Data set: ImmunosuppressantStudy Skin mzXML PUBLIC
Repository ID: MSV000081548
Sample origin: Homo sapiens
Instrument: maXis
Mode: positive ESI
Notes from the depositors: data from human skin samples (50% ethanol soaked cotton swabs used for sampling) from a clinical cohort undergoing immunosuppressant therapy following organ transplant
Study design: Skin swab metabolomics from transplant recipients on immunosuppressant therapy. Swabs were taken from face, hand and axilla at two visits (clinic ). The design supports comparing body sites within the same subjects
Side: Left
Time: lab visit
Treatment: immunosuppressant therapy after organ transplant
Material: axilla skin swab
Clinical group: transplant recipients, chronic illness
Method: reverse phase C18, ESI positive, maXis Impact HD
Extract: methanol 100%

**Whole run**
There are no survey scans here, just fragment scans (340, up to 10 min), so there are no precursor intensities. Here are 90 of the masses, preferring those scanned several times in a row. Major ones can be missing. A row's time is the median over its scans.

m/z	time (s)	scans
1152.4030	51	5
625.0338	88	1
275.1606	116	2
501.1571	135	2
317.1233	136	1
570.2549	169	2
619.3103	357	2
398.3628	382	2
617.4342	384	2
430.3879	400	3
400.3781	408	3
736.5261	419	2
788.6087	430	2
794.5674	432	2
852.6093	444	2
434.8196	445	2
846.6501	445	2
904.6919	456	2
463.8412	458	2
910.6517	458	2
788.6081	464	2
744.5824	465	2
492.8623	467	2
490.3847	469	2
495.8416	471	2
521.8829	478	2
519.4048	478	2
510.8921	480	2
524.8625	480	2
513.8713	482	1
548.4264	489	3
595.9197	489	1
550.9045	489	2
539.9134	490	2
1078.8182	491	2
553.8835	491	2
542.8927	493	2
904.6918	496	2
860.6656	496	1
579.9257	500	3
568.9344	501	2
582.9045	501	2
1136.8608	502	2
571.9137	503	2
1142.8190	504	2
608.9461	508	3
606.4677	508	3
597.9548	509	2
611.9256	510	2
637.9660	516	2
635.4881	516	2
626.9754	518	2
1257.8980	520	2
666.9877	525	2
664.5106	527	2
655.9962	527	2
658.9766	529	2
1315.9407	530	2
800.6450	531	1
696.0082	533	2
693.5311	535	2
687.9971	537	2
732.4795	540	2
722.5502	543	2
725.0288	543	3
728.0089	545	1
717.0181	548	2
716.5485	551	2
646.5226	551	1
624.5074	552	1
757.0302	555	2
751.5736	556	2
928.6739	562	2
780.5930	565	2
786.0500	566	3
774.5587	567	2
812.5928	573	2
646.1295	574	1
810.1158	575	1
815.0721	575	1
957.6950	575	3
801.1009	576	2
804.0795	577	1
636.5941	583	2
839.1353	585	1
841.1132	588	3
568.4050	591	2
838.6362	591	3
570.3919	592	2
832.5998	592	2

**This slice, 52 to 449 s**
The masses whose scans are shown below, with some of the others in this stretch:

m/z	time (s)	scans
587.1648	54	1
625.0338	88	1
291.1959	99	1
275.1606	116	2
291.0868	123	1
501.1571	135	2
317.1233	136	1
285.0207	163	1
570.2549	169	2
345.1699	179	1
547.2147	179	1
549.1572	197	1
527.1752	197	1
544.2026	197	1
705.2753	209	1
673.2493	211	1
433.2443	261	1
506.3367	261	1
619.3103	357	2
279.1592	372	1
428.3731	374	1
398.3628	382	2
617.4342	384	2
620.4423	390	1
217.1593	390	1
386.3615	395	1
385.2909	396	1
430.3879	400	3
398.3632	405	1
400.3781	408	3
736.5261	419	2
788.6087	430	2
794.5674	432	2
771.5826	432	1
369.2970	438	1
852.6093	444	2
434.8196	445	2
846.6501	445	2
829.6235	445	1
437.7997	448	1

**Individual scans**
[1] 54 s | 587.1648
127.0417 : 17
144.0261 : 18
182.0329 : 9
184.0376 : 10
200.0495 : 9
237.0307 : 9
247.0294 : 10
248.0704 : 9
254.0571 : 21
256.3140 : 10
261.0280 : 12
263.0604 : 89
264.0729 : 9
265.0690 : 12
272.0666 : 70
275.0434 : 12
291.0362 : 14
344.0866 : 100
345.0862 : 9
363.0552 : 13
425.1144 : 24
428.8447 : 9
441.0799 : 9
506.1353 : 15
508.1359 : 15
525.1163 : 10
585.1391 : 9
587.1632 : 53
Losses from the precursor: C6H10O5 to 425.1144, C12H20O10 to 263.0604. Formula: undetermined. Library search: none.

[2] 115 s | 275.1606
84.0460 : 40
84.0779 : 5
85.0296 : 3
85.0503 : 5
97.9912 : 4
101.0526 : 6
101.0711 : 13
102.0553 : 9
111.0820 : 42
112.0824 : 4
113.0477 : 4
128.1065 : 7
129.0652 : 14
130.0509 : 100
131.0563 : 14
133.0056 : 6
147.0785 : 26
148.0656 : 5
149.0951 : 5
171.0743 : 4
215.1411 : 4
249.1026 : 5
By mass alone: 130.0509 C5H8NO3+, 129.0652 C5H9N2O2+, 102.0553 C4H8NO2+, 101.0711 C4H9N2O+. Formula: undetermined. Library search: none.

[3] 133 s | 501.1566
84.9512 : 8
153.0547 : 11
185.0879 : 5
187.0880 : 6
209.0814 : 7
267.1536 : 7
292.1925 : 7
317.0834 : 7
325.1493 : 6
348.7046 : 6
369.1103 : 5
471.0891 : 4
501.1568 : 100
Tentative composition C20H30NaO13+. This scan alone may not settle the call.

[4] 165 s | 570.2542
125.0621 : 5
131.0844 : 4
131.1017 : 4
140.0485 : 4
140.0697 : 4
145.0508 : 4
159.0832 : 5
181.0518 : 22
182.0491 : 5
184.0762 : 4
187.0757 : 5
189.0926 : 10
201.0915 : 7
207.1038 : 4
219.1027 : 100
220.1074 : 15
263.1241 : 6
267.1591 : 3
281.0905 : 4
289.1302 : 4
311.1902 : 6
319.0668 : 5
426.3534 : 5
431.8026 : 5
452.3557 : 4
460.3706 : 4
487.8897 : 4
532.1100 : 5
Tentative composition C27H40NO12+. Class: Lignan glycosides.
Fragment ions: 181.0518 C12H7NO+• | 187.0757 C12H11O2+ | 201.0915 C13H13O2+ | 219.1027 C13H15O3+ | 319.0668 C12H15O10+

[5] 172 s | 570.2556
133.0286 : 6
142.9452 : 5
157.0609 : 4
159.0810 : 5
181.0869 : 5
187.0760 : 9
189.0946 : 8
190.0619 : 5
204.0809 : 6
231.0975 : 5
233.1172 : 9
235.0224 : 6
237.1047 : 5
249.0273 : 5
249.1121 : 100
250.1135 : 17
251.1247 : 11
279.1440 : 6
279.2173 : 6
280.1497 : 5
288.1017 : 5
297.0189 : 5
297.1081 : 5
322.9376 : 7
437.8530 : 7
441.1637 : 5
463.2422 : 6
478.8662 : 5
Likely formula C27H36O12 ([M+NH4]+, ion C27H40NO12+).
Fragment ions: 133.0286 C8H5O2+ | 159.0810 C11H11O+ | 181.0869 C10H13O3+ | 187.0760 C12H11O2+ | 204.0809 C15H10N+ | 233.1172 C14H17O3+ | 235.0224 C11H7O6+ | 249.1121 C14H17O4+ | 279.1440 C12H23O7+ | 279.2173 C14H31O5+ | 288.1017 C19H14NO2+
Ranked candidates for C27H36O12 [M+NH4]+: 29% Lyoniside, COc1cc(C2c3c(cc(OC)c(O)c3OC)CC(CO)C2COC2OCC(O)C(O)C2O)cc(OC)c1O | 71% none of these

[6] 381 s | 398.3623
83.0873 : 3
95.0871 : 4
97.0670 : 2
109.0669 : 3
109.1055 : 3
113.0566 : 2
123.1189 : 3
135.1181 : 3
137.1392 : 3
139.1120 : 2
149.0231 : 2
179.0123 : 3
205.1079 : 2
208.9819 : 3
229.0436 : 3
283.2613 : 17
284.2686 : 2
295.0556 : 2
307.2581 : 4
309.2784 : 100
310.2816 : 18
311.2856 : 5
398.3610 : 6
Ion formula C24H48NO3+; adduct and structure open. This scan alone may not settle the call.
Fragment ions: 309.2784 C20H37O2+ (loss of C4H11NO) | 398.3610 precursor

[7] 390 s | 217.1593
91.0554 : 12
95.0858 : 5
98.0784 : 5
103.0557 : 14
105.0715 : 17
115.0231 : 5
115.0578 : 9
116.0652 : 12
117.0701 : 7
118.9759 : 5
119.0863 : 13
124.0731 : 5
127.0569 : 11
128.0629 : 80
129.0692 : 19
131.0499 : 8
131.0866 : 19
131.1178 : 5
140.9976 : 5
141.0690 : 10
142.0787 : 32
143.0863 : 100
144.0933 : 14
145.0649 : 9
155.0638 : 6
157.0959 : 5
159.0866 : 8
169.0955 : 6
Ion formula C15H21O+; adduct and structure open.
Fragment ions: 95.0858 C7H11+ | 117.0701 C9H9+ | 119.0863 C9H11+ (loss of C6H10O) | 128.0629 C10H8+• | 129.0692 C10H9+ (loss of C5H12O) | 131.0499 C9H7O+ (loss of C6H14) | 131.0866 C10H11+ (loss of C5H10O) | 142.0787 C11H10+• | 143.0863 C11H11+ (loss of C4H10O) | 144.0933 C11H12+• | 145.0649 C10H9O+ (loss of C5H12)

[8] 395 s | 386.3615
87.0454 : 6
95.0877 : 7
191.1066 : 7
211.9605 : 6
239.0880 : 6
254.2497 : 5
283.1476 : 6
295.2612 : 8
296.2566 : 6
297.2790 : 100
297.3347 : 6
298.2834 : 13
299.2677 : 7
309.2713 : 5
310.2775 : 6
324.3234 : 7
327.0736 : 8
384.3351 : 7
Tentative composition C23H48NO3+.
Fragment ions: 297.2790 C19H37O2+ (loss of C4H11NO)

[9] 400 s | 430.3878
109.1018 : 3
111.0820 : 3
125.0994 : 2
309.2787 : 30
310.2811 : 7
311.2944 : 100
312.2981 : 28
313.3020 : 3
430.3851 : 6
Tentative composition C25H52NO4+. This scan alone may not settle the call.
Fragment ions: 311.2944 C20H39O2+ | 430.3851 precursor
Ranked candidates: 49% bis(2-hydroxyethyl)-methyl-(2-octadecanoyloxyethyl)azanium, CCCCCCCCCCCCCCCCCC(=O)OCC[N+](C)(CCO)CCO as [M]+ | 3% 2-(2-prop-2-enoxyethoxy)ethyl octadecanoate, C=CCOCCOCCOC(=O)CCCCCCCCCCCCCCCCC as [M+NH4]+ | 3% 2-[2-[2-(methylamino)ethoxy]ethoxy]ethyl octadecanoate, CCCCCCCCCCCCCCCCCC(=O)OCCOCCOCCNC as [M+H]+ | 45% none of these

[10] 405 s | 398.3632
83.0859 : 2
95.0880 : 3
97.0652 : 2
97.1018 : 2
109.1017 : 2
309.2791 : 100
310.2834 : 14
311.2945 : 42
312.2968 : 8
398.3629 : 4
Ion formula C24H48NO3+; adduct and structure open.
Fragment ions: 309.2791 C20H37O2+ (loss of C4H11NO) | 311.2945 C20H39O2+ (loss of C4H9NO) | 398.3629 precursor
Ranked candidates for C24H48NO3 [M]+: 39% CCCCCCCCC=CCCCCCCCC(=O)OCC[N+](C)(C)CCO | 61% none of these

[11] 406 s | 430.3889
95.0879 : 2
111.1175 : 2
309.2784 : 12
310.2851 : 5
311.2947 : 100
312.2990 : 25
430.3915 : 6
Tentatively bis(2-hydroxyethyl)-methyl-(2-octadecanoyloxyethyl)azanium, CCCCCCCCCCCCCCCCCC(=O)OCC[N+](C)(CCO)CCO or a related isomer (C25H52NO4, [M]+). This scan alone may not settle the call.
Fragment ions: 311.2947 C20H39O2+ | 430.3915 precursor

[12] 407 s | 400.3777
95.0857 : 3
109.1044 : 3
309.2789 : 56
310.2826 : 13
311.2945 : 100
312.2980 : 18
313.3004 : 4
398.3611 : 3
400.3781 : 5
Tentative composition C24H50NO3+. This scan alone may not settle the call.
Fragment ions: 311.2945 C20H39O2+ (loss of C4H11NO) | 400.3781 precursor

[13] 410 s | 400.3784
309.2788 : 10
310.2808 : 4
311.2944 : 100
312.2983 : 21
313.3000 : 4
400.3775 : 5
Tentative composition C24H50NO3+. This scan alone may not settle the call.
Fragment ions: 311.2944 C20H39O2+ (loss of C4H11NO) | 400.3775 precursor
Ranked candidates for C24H50NO3 [M]+: 33% 2-hydroxyethyl-dimethyl-(2-octadecanoyloxyethyl)azanium, CCCCCCCCCCCCCCCCCC(=O)OCC[N+](C)(C)CCO | 67% none of these

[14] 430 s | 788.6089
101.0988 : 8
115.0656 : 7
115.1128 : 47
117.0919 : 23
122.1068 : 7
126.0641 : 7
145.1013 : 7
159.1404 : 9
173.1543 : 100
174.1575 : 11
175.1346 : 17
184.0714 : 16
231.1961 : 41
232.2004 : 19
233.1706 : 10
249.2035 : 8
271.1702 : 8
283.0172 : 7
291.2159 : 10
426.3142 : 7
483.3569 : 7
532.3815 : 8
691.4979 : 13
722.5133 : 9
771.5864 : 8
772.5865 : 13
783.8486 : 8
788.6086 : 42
Tentative composition C40H86NO13+. Class: Organooxygen compounds.
Fragment ions: 115.1128 C7H15O+ | 117.0919 C6H13O2+ | 145.1013 C11H13+ | 175.1346 C12H17N+• | 231.1961 C13H27O3+ | 271.1702 C18H23O2+ | 291.2159 C15H31O5+ | 426.3142 C31H40N+ | 771.5864 C40H83O13+ (loss of NH3) | 788.6086 precursor
Ranked candidates for C40H82O13 [M+NH4]+: 11% CCCCOCC(C)OCC(C)OCC(C)OCC(C)OCC(C)OCC(C)OCC(C)OCC(C)OCC(C)OCC(C)OCC(C)OCC(C)O | 4% CCCCCCCCCCCCCCCCOCCOCCOCCOCCOCCOCCOCCOCCOCCOCCOCCOCCO | 4% CCCCOCCCOCCCOCCCOCCCOCCCOCCCOCCCOCCCOCCCOCCCOCCCOCCCO | 81% none of these

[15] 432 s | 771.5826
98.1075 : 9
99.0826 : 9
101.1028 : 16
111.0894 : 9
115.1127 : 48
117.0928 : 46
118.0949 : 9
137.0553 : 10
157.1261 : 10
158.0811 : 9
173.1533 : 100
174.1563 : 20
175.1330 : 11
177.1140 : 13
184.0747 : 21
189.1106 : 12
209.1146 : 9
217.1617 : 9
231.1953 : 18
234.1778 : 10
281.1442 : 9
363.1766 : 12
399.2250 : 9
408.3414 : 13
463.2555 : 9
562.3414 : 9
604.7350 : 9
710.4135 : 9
Tentative composition C40H83O13+.
Fragment ions: 115.1127 C7H15O+ | 175.1330 C9H19O3+ | 231.1953 C13H27O3+ | 399.2250 C17H35O10+ | 408.3414 C29H44O+•
Ranked candidates for C40H82O13 [M+H]+: 15% CCCCOC(C)COC(C)COC(C)COC(C)COC(C)COC(C)COC(C)COC(C)COC(C)COC(C)COC(C)COC(C)CO | 11% CCCCOCC(C)OCC(C)OCC(C)OCC(C)OCC(C)OCC(C)OCC(C)OCC(C)OCC(C)OCC(C)OCC(C)OCC(C)O | 11% CCCCOCCCOCCCOCCCOCCCOCCCOCCCOCCCOCCCOCCCOCCCOCCCOCCCO | 5% CCCCCCCCCCCCCCCCOCCOCCOCCOCCOCCOCCOCCOCCOCCOCCOCCOCCO | 58% none of these

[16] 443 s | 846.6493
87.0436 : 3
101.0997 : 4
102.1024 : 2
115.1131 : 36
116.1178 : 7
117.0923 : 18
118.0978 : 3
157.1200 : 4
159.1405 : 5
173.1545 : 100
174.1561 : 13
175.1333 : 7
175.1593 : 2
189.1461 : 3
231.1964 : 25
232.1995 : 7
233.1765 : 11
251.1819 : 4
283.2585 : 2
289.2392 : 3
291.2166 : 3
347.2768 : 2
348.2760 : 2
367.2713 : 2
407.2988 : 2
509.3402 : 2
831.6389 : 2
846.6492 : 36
Likely formula C43H88O14 ([M+NH4]+, ion C43H92NO14+). Class: Organooxygen compounds. This scan alone may not settle the call.
Fragment ions: 175.1333 C9H19O3+ | 231.1964 C13H27O3+ | 233.1765 C15H23NO+• | 846.6492 precursor
Ranked candidates for C43H88O14 [M+NH4]+: 12% CCCCOCC(C)OCC(C)OCC(C)OCC(C)OCC(C)OCC(C)OCC(C)OCC(C)OCC(C)OCC(C)OCC(C)OCC(C)OCC(C)O (in silico) | 7% CCCCOC(C)COC(C)COC(C)COC(C)COC(C)COC(C)COC(C)COC(C)COC(C)COC(C)COC(C)COC(C)COC(C)CO | 81% none of these

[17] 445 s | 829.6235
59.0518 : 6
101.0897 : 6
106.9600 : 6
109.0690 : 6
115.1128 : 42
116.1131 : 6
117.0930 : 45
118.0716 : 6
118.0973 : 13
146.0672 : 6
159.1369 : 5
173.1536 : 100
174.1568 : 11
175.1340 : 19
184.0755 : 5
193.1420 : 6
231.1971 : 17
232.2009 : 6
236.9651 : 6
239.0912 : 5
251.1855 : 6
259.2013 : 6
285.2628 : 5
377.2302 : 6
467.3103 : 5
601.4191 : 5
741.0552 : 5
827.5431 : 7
Appears at about the same time as scan 16, and together they fit one molecule, C43H88O14, as [M+NH4]+ there and [M+H]+ here. The ion is then C43H89O14+.
Fragment ions: 115.1128 C7H15O+ | 175.1340 C9H19O3+ | 231.1971 C13H27O3+ | 239.0912 C12H15O5+ | 251.1855 C12H27O5+ | 377.2302 C22H33O5+ | 601.4191 C29H61O12+
Ranked candidates for C43H88O14 [M+H]+: 15% CCCCOC(C)COC(C)COC(C)COC(C)COC(C)COC(C)COC(C)COC(C)COC(C)COC(C)COC(C)COC(C)COC(C)CO | 6% CCCCOCC(C)OCC(C)OCC(C)OCC(C)OCC(C)OCC(C)OCC(C)OCC(C)OCC(C)OCC(C)OCC(C)OCC(C)OCC(C)O (in silico) | 4% CCCCOCCCOCCCOCCCOCCCOCCCOCCCOCCCOCCCOCCCOCCCOCCCOCCCOCCCO | 75% none of these

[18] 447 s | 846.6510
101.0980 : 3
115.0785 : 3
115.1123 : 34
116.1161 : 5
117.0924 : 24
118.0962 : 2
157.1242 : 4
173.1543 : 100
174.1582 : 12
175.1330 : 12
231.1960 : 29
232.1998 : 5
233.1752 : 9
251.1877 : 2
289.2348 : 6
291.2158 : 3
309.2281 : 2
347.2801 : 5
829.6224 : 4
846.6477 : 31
Likely formula C43H88O14 ([M+NH4]+, ion C43H92NO14+). Class: Organooxygen compounds.
Fragment ions: 115.1123 C7H15O+ | 175.1330 C9H19O3+ | 231.1960 C13H27O3+ | 233.1752 C12H25O4+ | 347.2801 C19H39O5+ | 846.6477 precursor
Ranked candidates for C43H88O14 [M+NH4]+: 26% CCCCOC(C)COC(C)COC(C)COC(C)COC(C)COC(C)COC(C)COC(C)COC(C)COC(C)COC(C)COC(C)COC(C)CO | 9% CCCCOCC(C)OCC(C)OCC(C)OCC(C)OCC(C)OCC(C)OCC(C)OCC(C)OCC(C)OCC(C)OCC(C)OCC(C)OCC(C)O (in silico) | 65% none of these

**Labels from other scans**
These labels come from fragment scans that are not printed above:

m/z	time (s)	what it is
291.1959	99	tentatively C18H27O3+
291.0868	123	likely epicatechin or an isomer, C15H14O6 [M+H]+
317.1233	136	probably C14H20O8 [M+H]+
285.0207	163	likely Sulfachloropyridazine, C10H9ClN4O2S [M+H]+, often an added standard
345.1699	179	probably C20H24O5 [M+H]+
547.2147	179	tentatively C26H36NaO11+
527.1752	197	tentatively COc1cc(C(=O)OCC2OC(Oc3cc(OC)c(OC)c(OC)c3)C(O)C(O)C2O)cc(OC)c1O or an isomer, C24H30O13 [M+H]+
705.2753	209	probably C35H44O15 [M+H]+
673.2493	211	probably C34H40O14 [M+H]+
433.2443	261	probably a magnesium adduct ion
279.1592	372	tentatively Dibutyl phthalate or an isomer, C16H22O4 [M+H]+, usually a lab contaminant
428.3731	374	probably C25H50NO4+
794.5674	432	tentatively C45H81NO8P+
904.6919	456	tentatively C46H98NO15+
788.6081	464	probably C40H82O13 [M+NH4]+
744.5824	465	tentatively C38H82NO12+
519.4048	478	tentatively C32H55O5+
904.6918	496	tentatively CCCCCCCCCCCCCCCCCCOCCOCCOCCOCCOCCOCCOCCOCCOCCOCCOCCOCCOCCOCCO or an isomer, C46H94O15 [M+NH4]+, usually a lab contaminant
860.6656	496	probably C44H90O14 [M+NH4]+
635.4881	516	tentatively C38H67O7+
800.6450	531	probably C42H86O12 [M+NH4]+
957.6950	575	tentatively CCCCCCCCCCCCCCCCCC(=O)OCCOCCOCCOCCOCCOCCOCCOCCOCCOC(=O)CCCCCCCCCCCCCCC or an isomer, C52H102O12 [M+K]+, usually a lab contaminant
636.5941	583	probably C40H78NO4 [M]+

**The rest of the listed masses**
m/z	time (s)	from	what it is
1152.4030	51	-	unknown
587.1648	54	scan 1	unknown
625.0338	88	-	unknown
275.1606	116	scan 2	unknown
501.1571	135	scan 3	tentatively C20H30NaO13+
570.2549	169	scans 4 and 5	probably C27H36O12 [M+NH4]+
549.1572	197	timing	probably [M+Na]+ of the molecule that gives 527.1752 (C24H30O13)
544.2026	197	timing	probably [M+NH4]+ of the molecule that gives 527.1752 (C24H30O13)
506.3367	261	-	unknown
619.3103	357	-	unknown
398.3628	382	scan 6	probably C24H48NO3+
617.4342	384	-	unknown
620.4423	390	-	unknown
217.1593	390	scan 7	C15H21O+
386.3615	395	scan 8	tentatively C23H48NO3+
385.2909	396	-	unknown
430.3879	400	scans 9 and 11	tentatively bis(2-hydroxyethyl)-methyl-(2-octadecanoyloxyethyl)azanium or an isomer, C25H52NO4 [M]+, usually a lab contaminant
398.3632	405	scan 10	C24H48NO3+
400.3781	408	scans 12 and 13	tentatively C24H50NO3+
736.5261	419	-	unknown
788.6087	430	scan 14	tentatively C40H86NO13+
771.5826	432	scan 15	tentatively C40H83O13+
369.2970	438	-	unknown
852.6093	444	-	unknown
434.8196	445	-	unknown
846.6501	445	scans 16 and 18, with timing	probably [M+NH4]+ of the molecule that gives 829.6235 (C43H88O14)
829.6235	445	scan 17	probably C43H88O14 [M+H]+
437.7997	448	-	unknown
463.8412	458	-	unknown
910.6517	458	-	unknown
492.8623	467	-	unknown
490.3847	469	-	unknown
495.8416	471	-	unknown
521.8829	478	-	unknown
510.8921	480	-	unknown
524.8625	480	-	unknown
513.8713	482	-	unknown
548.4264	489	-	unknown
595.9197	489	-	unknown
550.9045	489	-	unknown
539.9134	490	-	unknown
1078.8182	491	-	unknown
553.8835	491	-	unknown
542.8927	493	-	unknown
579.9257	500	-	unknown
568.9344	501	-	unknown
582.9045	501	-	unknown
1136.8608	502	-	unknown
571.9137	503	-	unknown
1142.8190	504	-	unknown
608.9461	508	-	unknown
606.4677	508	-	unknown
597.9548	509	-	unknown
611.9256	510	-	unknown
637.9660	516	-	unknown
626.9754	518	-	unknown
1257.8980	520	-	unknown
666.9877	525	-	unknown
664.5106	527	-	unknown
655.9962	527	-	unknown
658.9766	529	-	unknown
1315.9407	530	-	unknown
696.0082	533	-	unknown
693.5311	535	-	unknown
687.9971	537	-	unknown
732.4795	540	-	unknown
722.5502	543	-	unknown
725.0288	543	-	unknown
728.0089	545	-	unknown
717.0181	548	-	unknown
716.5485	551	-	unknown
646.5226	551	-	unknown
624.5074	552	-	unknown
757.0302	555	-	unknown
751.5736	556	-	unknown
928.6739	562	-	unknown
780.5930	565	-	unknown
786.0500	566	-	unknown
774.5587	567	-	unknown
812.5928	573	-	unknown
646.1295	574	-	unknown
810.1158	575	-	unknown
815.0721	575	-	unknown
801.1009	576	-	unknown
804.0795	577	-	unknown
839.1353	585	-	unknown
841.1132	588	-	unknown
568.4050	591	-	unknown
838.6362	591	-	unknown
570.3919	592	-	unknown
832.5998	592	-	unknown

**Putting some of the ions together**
- At 197 s, 3 masses probably come from one molecule, tentatively COc1cc(C(=O)OCC2OC(Oc3cc(OC)c(OC)c(OC)c3)C(O)C(O)C2O)cc(OC)c1O or an isomer (C24H30O13): 527.1752 [M+H]+, 549.1572 [M+Na]+ and 544.2026 [M+NH4]+.
- At 445 s, 2 masses probably come from one molecule, C43H88O14: 829.6235 [M+H]+ and 846.6501 [M+NH4]+.